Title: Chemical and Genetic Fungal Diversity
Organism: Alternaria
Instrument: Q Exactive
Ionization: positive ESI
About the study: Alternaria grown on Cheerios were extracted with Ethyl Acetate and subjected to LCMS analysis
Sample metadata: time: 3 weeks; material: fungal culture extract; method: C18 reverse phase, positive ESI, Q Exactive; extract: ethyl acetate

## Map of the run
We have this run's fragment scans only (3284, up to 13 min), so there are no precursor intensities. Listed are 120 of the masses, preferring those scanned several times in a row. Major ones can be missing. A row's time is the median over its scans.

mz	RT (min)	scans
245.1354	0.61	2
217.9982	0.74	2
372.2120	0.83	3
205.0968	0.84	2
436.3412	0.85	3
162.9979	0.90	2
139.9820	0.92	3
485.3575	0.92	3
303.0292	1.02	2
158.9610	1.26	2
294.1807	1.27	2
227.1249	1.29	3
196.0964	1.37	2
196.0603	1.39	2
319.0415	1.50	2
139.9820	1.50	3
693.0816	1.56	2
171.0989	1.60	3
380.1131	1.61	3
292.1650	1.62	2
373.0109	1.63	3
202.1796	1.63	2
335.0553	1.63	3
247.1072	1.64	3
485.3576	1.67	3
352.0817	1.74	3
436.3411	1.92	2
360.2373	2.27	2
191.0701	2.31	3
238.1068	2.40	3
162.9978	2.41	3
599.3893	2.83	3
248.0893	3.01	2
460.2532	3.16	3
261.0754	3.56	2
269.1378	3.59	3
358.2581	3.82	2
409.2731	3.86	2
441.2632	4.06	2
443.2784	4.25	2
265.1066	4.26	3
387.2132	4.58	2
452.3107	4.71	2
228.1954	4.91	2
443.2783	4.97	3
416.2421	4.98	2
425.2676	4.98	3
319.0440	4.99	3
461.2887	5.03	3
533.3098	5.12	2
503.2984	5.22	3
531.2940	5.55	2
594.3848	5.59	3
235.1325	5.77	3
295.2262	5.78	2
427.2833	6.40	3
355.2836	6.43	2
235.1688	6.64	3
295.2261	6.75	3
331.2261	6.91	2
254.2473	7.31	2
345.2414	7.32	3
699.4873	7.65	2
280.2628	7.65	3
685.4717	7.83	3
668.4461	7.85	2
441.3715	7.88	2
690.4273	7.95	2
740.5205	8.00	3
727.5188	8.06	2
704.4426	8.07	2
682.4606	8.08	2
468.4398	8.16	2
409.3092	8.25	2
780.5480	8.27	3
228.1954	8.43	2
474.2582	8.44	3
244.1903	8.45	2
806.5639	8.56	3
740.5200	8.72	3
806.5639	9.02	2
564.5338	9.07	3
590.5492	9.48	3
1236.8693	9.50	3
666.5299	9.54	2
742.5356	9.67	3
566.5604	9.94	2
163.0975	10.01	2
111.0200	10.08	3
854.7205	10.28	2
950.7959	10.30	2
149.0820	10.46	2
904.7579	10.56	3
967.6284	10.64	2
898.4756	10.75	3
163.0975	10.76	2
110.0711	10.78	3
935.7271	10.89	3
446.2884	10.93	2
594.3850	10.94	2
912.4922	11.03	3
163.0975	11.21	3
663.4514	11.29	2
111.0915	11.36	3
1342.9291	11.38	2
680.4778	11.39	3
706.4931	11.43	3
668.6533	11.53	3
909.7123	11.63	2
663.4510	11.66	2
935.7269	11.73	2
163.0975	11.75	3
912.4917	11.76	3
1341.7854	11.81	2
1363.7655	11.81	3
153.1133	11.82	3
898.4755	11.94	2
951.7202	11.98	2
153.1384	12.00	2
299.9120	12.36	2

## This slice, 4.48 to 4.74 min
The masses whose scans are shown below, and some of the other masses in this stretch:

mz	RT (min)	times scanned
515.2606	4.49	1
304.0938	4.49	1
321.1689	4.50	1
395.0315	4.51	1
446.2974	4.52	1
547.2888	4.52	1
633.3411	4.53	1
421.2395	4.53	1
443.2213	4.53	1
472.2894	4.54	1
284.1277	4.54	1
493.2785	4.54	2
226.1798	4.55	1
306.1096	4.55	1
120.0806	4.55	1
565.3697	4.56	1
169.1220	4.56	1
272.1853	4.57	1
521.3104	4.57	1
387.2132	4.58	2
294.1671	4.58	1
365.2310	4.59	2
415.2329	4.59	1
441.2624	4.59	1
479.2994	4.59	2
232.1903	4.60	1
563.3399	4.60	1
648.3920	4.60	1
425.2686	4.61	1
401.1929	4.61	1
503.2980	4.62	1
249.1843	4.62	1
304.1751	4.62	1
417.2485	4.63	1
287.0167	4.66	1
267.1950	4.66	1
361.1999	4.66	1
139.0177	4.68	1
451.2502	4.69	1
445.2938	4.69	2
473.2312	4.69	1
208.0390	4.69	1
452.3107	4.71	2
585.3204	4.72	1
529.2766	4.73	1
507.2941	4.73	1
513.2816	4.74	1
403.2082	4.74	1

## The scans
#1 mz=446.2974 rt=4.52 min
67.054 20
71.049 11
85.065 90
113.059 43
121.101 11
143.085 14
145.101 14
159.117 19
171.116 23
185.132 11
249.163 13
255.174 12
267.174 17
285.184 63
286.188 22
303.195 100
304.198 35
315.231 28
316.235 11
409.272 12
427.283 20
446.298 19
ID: C27H41O5+; most likely C27H40O5 as [M+H]+. No structure assigned. The selected precursor is its M+1 isotope peak.

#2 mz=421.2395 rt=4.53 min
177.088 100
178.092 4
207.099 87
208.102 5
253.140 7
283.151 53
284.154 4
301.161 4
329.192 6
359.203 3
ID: [M+H]+ of C16H32N6O7, probably COCOCN(COC)c1nc(N(COC)COC)nc(N(COC)COC)n1. Likely class: Organonitrogen compounds.
Annotated peaks: 177.088 C7H9N6+ | 207.099 C8H11N6O+ | 301.161 C11H21N6O4+ | 329.192 C13H25N6O4+ (loss of C3H8O3)
Ranked candidates for C16H32N6O7 [M+H]+: COCOCN(COC)c1nc(N(COC)COC)nc(N(COC)COC)n1, p=0.76 | none of these, p=0.24

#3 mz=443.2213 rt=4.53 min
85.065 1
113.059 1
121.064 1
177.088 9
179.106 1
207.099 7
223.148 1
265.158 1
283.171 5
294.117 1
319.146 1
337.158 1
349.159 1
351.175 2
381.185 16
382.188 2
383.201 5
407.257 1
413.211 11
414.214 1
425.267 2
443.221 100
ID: Comes out with scan 2, and together they fit one molecule, C16H32N6O7, as [M+H]+ there and [M+Na]+ here. [M+Na]+ of C16H32N6O7; a weak lead is COCOCN(COC)c1nc(N(COC)COC)nc(N(COC)COC)n1 or something close to it.
Annotated peaks: 85.065 C5H9O+ | 113.059 C6H9O2+ | 294.117 C10H17N5NaO4+ | 337.158 C12H22N6NaO4+ | 351.175 C13H24N6NaO4+ (loss of C3H8O3) | 381.185 C14H26N6NaO5+ (loss of C2H6O2) | 383.201 C14H28N6NaO5+ (loss of C2H4O2) | 413.211 C15H30N6NaO6+ (loss of CH2O) | 443.221 C16H32N6NaO7+ (precursor)
Ranked candidates for C16H32N6O7 [M+Na]+: COCOCN(COC)c1nc(N(COC)COC)nc(N(COC)COC)n1, p=0.20 | COCN(COC)c1nc(N(COC)COC)nc(N(COC)COCCO)n1 (in silico), p=0.04 | none of these, p=0.76

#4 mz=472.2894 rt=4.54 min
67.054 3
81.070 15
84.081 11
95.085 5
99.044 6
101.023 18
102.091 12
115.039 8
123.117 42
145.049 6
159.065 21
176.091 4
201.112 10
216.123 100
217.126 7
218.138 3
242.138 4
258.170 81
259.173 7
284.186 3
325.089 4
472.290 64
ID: Tentative composition C24H42NO8+. A better scan would help confirm this.
Annotated peaks: 81.070 C6H9+ | 84.081 C5H10N+ | 95.085 C7H11+ | 99.044 C5H7O2+ | 101.023 C4H5O3+ | 102.091 C5H12NO+ | 115.039 C5H7O3+ | 123.117 C9H15+ | 145.049 C6H9O4+ | 159.065 C7H11O4+ | 201.112 C10H17O4+ | 216.123 C10H18NO4+ | 242.138 C12H20NO4+ | 258.170 C13H24NO4+ | 472.290 C24H42NO8+ (precursor)

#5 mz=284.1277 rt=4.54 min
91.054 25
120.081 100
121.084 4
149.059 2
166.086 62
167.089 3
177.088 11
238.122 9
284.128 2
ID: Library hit: O=C(Cc1ccccc1)NC(Cc1ccccc1)C(=O)O; C17H17NO3; [M+H]+. Isomers are not excluded. Class: Organic acids and derivatives > Carboxylic acids and derivatives.
Annotated peaks: 91.054 C7H7+ benzyl/tropylium | 120.081 C8H10N+ phenylalanine immonium | 149.059 C9H9O2+ (piece *C(Cc1ccccc1)C(=O)O) | 166.086 C9H12NO2+ (piece *NC(Cc1ccccc1)C(=O)O) | 238.122 C16H16NO+ (loss of CH2O2) | 284.128 C17H18NO3+ (precursor)

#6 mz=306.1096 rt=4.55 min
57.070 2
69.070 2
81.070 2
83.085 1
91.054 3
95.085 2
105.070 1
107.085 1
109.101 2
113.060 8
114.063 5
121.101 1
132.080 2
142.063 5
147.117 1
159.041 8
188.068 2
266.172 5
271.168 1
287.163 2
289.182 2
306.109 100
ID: Comes out with scan 5, and the two masses fit one molecule, C17H17NO3, as [M+H]+ there and [M+Na]+ here. Tentatively O=C(Cc1ccccc1)NC(Cc1ccccc1)C(=O)O (C17H17NO3, [M+Na]+). This ion alone may not settle the call.
Annotated peaks: 57.070 C4H9+ | 69.070 C5H9+ | 81.070 C6H9+ | 83.085 C6H11+ | 91.054 C7H7+ | 95.085 C7H11+ | 105.070 C8H9+ | 107.085 C8H11+ | 109.101 C8H13+ | 113.060 C6H9O2+ | 121.101 C9H13+ | 132.080 C9H10N+ | 142.063 C8H9NNa+ | 147.117 C11H15+ | 159.041 C8H8NaO2+ | 188.068 C9H11NNaO2+ | 306.109 C17H17NNaO3+ (precursor)

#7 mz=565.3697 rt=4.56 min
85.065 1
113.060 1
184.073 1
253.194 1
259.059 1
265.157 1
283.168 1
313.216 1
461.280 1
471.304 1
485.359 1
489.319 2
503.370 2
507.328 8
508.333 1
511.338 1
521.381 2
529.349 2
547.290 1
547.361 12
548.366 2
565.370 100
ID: Tentative composition C30H54NaO8+.
Annotated peaks: 85.065 C5H9O+ | 113.060 C6H9O2+ | 253.194 C19H25+ | 283.168 C19H23O2+ | 485.359 C29H50NaO4+ (loss of CH4O4) | 503.370 C29H52NaO5+ (loss of CH2O3) | 507.328 C27H48NaO7+ (loss of C3H6O) | 521.381 C29H54NaO6+ (loss of CO2) | 547.361 C30H52NaO7+ (loss of H2O) | 565.370 C30H54NaO8+ (precursor)

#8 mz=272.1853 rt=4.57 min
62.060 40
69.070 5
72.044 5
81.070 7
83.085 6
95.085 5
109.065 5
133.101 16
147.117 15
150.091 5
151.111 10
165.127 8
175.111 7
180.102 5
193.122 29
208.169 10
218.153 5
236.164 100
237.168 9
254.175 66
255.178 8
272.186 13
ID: Tentatively the lipid NAE 12:2;O2 (C14H25NO4, [M+H]+).
Annotated peaks: 62.060 C2H8NO+ | 69.070 C5H9+ | 72.044 C3H6NO+ | 81.070 C6H9+ | 83.085 C6H11+ | 95.085 C7H11+ | 109.065 C7H9O+ | 133.101 C10H13+ | 147.117 C11H15+ | 151.111 C10H15O+ | 165.127 C11H17O+ | 175.111 C12H15O+ | 193.122 C12H17O2+ | 208.169 C13H22NO+ (loss of CH2O2 + H2O) | 218.153 C14H20NO+ (loss of 3 H2O) | 236.164 C14H22NO2+ (loss of 2 H2O) | 254.175 C14H24NO3+ (loss of H2O) | 272.186 C14H26NO4+ (precursor)

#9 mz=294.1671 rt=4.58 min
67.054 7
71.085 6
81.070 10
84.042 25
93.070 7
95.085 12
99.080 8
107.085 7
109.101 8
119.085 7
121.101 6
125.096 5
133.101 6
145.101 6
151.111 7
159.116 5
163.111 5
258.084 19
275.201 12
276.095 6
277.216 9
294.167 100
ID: Elutes with scan 8, and together they fit one molecule, C14H25NO4, as [M+H]+ there and [M+Na]+ here. Tentatively the lipid NAE 12:2;O2 (C14H25NO4, [M+Na]+). This ion alone may not settle the call.
Annotated peaks: 67.054 C5H7+ | 71.085 C5H11+ | 81.070 C6H9+ | 84.042 C2H7NNaO+ | 93.070 C7H9+ | 95.085 C7H11+ | 99.080 C6H11O+ | 107.085 C8H11+ | 109.101 C8H13+ | 119.085 C9H11+ | 121.101 C9H13+ | 125.096 C8H13O+ | 133.101 C10H13+ | 145.101 C11H13+ | 151.111 C10H15O+ | 159.116 C12H15+ | 163.111 C11H15O+ | 294.167 C14H25NNaO4+ (precursor)

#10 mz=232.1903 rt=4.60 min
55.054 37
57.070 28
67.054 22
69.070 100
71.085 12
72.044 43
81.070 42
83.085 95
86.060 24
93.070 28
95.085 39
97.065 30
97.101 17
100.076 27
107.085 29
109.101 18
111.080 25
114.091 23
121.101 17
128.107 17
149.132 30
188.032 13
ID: Ion formula C12H26NO3+; adduct and structure open.
Annotated peaks: 55.054 C4H7+ | 57.070 C4H9+ | 67.054 C5H7+ | 69.070 C5H9+ | 71.085 C5H11+ | 72.044 C3H6NO+ | 81.070 C6H9+ | 83.085 C6H11+ | 86.060 C4H8NO+ | 93.070 C7H9+ | 95.085 C7H11+ | 97.065 C6H9O+ | 97.101 C7H13+ | 100.076 C5H10NO+ | 107.085 C8H11+ | 109.101 C8H13+ | 111.080 C7H11O+ | 114.091 C6H12NO+ | 121.101 C9H13+ | 128.107 C7H14NO+ | 149.132 C11H17+

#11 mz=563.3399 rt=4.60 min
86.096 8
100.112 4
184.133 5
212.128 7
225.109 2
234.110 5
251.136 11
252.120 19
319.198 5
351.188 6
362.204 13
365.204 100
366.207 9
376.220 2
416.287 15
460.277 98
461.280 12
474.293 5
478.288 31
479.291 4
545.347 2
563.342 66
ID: C27H48N4NaO7+; most likely C27H48N4O7 as [M+Na]+. No structure assigned.
Annotated peaks: 86.096 C5H12N+ | 184.133 C10H18NO2+ | 212.128 C11H18NO3+ | 234.110 C11H17NNaO3+ | 251.136 C11H20N2NaO3+ | 252.120 C11H19NNaO4+ | 362.204 C17H29N3NaO4+ | 416.287 C22H39N3NaO3+ | 460.277 C23H39N3NaO5+ | 474.293 C24H41N3NaO5+ (loss of C3H7NO2) | 478.288 C23H41N3NaO6+ (loss of C4H7NO) | 563.342 C27H48N4NaO7+ (precursor)

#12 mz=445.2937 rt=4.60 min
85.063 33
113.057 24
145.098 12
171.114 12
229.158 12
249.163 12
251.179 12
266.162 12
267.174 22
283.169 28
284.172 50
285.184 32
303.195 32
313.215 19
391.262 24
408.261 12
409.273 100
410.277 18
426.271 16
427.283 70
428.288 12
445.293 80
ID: C27H41O5+; most likely C27H40O5 as [M+H]+. No structure assigned.
Annotated peaks: 229.158 C16H21O+ | 251.179 C19H23+ | 267.174 C19H23O+ | 283.169 C19H23O2+ | 285.184 C19H25O2+ | 303.195 C19H27O3+ | 313.215 C21H29O2+ | 391.262 C27H35O2+ (loss of 3 H2O) | 409.273 C27H37O3+ (loss of 2 H2O) | 427.283 C27H39O4+ (loss of H2O) | 445.293 C27H41O5+ (precursor)

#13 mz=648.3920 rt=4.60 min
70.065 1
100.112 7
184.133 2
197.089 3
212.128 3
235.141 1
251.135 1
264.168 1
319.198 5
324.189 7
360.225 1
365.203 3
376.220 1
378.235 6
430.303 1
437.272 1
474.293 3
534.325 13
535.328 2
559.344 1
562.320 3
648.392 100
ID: C31H55N5NaO8+; most likely C31H55N5O8 as [M+Na]+. No structure assigned. Likely class: Peptidomimetics.
Annotated peaks: 70.065 C4H8N+ | 100.112 C6H14N+ | 184.133 C10H18NO2+ | 197.089 C7H14N2NaO3+ | 212.128 C11H18NO3+ | 235.141 C11H20N2NaO2+ | 264.168 C12H23N3NaO2+ | 319.198 C16H28N2NaO3+ | 324.189 C14H27N3NaO4+ | 360.225 C18H31N3NaO3+ | 437.272 C20H38N4NaO5+ | 474.293 C24H41N3NaO5+ | 534.325 C25H45N5NaO6+ | 559.344 C28H48N4NaO6+ (loss of C3H7NO2) | 562.320 C26H45N5NaO7+ (loss of C5H10O) | 648.392 C31H55N5NaO8+ (precursor)

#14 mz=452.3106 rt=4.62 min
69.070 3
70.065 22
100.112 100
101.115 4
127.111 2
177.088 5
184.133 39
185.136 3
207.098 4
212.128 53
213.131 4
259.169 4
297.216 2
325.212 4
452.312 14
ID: C24H42N3O5+; most likely C24H41N3O5 as [M+H]+. No structure assigned. Likely class: Peptidomimetics.
Annotated peaks: 70.065 C4H8N+ | 100.112 C6H14N+ | 184.133 C10H18NO2+ | 212.128 C11H18NO3+ | 452.312 C24H42N3O5+ (precursor)

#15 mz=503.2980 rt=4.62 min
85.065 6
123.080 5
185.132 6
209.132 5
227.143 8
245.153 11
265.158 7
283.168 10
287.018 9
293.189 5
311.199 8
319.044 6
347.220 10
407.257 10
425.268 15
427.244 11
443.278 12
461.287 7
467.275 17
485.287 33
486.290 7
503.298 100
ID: Tentative composition C29H43O7+. A better scan would help confirm this.
Annotated peaks: 85.065 C5H9O+ | 123.080 C8H11O+ | 185.132 C14H17+ | 209.132 C16H17+ | 227.143 C16H19O+ | 245.153 C16H21O2+ | 265.158 C19H21O+ | 283.168 C19H23O2+ | 293.189 C21H25O+ | 311.199 C21H27O2+ | 347.220 C21H31O4+ | 407.257 C27H35O3+ | 425.268 C27H37O4+ (loss of C2H6O3) | 443.278 C27H39O5+ (loss of C2H4O2) | 503.298 C29H43O7+ (precursor)

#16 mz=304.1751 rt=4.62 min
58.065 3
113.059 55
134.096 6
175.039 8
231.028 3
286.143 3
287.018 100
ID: Tentative composition C14H26NO6+. Some main peaks are unassigned, so the spectrum may be mixed.

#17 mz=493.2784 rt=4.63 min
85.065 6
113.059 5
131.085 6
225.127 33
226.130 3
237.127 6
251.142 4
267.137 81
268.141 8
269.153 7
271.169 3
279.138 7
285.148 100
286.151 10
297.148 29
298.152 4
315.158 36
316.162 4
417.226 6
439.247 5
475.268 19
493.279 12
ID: C27H41O8+; most likely C27H40O8 as [M+H]+. No structure assigned.
Annotated peaks: 85.065 C5H9O+ | 113.059 C6H9O2+ | 131.085 C10H11+ | 225.127 C16H17O+ | 237.127 C17H17O+ | 267.137 C18H19O2+ | 269.153 C18H21O2+ | 285.148 C18H21O3+ | 315.158 C19H23O4+ | 417.226 C24H33O6+ (loss of C3H8O2) | 439.247 C27H35O5+ (loss of 3 H2O) | 475.268 C27H39O7+ (loss of H2O) | 493.279 C27H41O8+ (precursor)

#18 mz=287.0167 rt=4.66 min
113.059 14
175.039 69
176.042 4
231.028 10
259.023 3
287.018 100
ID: Tentative composition C14H7O7+.

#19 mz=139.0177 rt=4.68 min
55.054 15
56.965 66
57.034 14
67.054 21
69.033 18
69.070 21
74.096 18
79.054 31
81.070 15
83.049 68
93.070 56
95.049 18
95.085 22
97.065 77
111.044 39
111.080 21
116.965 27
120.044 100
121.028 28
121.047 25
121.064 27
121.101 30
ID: Reads as calcium adduct ion (CaC4H7N2O+). A better scan would help confirm this.

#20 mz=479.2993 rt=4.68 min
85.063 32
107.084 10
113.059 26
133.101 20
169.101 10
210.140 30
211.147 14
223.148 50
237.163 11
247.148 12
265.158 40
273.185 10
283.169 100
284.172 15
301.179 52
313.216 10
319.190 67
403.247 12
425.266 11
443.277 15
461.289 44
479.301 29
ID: C27H43O7+; most likely C27H42O7 as [M+H]+. No structure assigned. Likely class: Steroids and steroid derivatives.
Annotated peaks: 113.059 C6H9O2+ | 133.101 C10H13+ | 169.101 C13H13+ | 210.140 C16H18+• | 211.147 C16H19+ | 223.148 C17H19+ | 237.163 C18H21+ | 247.148 C19H19+ | 273.185 C18H25O2+ | 301.179 C19H25O3+ | 313.216 C21H29O2+ | 319.190 C19H27O4+ | 403.247 C24H35O5+ (loss of C3H8O2) | 425.266 C27H37O4+ (loss of 3 H2O) | 443.277 C27H39O5+ (loss of 2 H2O) | 461.289 C27H41O6+ (loss of H2O) | 479.301 C27H43O7+ (precursor)

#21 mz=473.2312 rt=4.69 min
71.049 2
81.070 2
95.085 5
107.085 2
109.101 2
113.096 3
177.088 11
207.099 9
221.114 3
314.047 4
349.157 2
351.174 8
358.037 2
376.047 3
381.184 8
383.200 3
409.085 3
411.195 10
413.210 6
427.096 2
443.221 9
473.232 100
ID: Mass differences fit CH2O to 443.221, C2H4O2 to 413.210. By mass alone: 113.096 C7H13O+, 109.101 C8H13+, 107.085 C8H11+, 95.085 C7H11+, 81.070 C6H9+, 71.049 C4H7O+. Formula: undetermined. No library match.

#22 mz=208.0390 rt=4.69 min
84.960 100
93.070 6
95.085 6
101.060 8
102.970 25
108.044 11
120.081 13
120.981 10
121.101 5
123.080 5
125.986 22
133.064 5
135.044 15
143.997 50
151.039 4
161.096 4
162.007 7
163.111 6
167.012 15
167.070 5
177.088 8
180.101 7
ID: Reads as calcium adduct ion (CaC7H10N3O2+).

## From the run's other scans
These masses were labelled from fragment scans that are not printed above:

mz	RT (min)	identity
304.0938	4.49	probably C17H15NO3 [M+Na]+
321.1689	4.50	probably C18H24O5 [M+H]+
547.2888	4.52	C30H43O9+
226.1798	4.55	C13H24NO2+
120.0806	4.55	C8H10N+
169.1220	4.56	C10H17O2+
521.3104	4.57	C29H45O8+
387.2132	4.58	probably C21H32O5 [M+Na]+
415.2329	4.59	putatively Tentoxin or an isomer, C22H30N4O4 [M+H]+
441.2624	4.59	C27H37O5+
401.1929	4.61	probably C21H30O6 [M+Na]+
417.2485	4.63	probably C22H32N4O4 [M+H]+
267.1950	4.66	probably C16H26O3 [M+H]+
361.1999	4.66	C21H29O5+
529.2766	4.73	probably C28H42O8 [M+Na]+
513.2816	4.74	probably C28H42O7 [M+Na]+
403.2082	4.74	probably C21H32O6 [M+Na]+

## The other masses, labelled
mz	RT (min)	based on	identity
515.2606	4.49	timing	probably [M+Na]+ of the molecule that gives 493.2785 (C27H40O8)
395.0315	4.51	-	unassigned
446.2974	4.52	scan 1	perhaps an isotope peak of C27H41O5+
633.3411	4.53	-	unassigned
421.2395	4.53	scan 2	likely COCOCN(COC)c1nc(N(COC)COC)nc(N(COC)COC)n1, C16H32N6O7 [M+H]+, usually a lab contaminant
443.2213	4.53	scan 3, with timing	probably [M+Na]+ of the molecule that gives 421.2395 (likely COCOCN(COC)c1nc(N(COC)COC)nc(N(COC)COC)n1), usually a lab contaminant
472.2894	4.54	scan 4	tentatively C24H42NO8+
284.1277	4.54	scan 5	putatively O=C(Cc1ccccc1)NC(Cc1ccccc1)C(=O)O, C17H17NO3 [M+H]+
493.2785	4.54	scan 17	probably C27H40O8 [M+H]+
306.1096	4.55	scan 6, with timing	probably [M+Na]+ of the molecule that gives 284.1277 (putatively O=C(Cc1ccccc1)NC(Cc1ccccc1)C(=O)O)
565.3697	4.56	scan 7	tentatively C30H54NaO8+
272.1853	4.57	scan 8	tentatively NAE 12:2;O2, C14H25NO4 [M+H]+
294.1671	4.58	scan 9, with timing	probably [M+Na]+ of the molecule that gives 272.1853 (tentatively NAE 12:2;O2)
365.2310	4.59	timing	probably [M+H]+ of the molecule that gives 387.2132 (C21H32O5)
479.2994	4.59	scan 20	probably C27H42O7 [M+H]+
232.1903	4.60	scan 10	C12H26NO3+
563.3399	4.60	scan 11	probably C27H48N4O7 [M+Na]+
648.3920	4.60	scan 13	probably C31H55N5O8 [M+Na]+
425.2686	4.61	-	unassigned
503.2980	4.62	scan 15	tentatively C29H43O7+
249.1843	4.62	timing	probably [M+H-H2O]+ of the molecule that gives 267.1950 (C16H26O3)
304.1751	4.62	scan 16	tentatively C14H26NO6+ (the spectrum may be mixed)
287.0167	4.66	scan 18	tentatively C14H7O7+
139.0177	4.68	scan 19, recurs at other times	probably a calcium adduct ion (perhaps background, or a peak's tail)
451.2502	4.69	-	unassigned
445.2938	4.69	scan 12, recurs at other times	probably C27H40O5 [M+H]+ (perhaps background, or a peak's tail)
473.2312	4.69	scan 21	unassigned
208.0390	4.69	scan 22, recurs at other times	probably a calcium adduct ion (perhaps background, or a peak's tail)
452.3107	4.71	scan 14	probably C24H41N3O5 [M+H]+
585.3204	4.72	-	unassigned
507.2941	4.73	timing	probably [M+H]+ of the molecule that gives 529.2766 (C28H42O8)

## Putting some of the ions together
- At 4.53 min, 2 masses probably come from one molecule, likely COCOCN(COC)c1nc(N(COC)COC)nc(N(COC)COC)n1 (C16H32N6O7), usually a lab contaminant: 421.2395 [M+H]+ and 443.2213 [M+Na]+.
- At 4.54 min, 2 masses probably come from one molecule, putatively O=C(Cc1ccccc1)NC(Cc1ccccc1)C(=O)O (C17H17NO3): 284.1277 [M+H]+ and 306.1096 [M+Na]+.
- At 4.54 min, 2 masses probably come from one molecule, C27H40O8: 493.2785 [M+H]+ and 515.2606 [M+Na]+.
- At 4.57 min, 2 masses probably come from one molecule, tentatively NAE 12:2;O2 (C14H25NO4): 272.1853 [M+H]+ and 294.1671 [M+Na]+.
- At 4.58 min, 2 masses probably come from one molecule, C21H32O5: 387.2132 [M+Na]+ and 365.2310 [M+H]+.
- At 4.66 min, 2 masses probably come from one molecule, C16H26O3: 267.1950 [M+H]+ and 249.1843 [M+H-H2O]+.
- At 4.73 min, 2 masses probably come from one molecule, C28H42O8: 529.2766 [M+Na]+ and 507.2941 [M+H]+.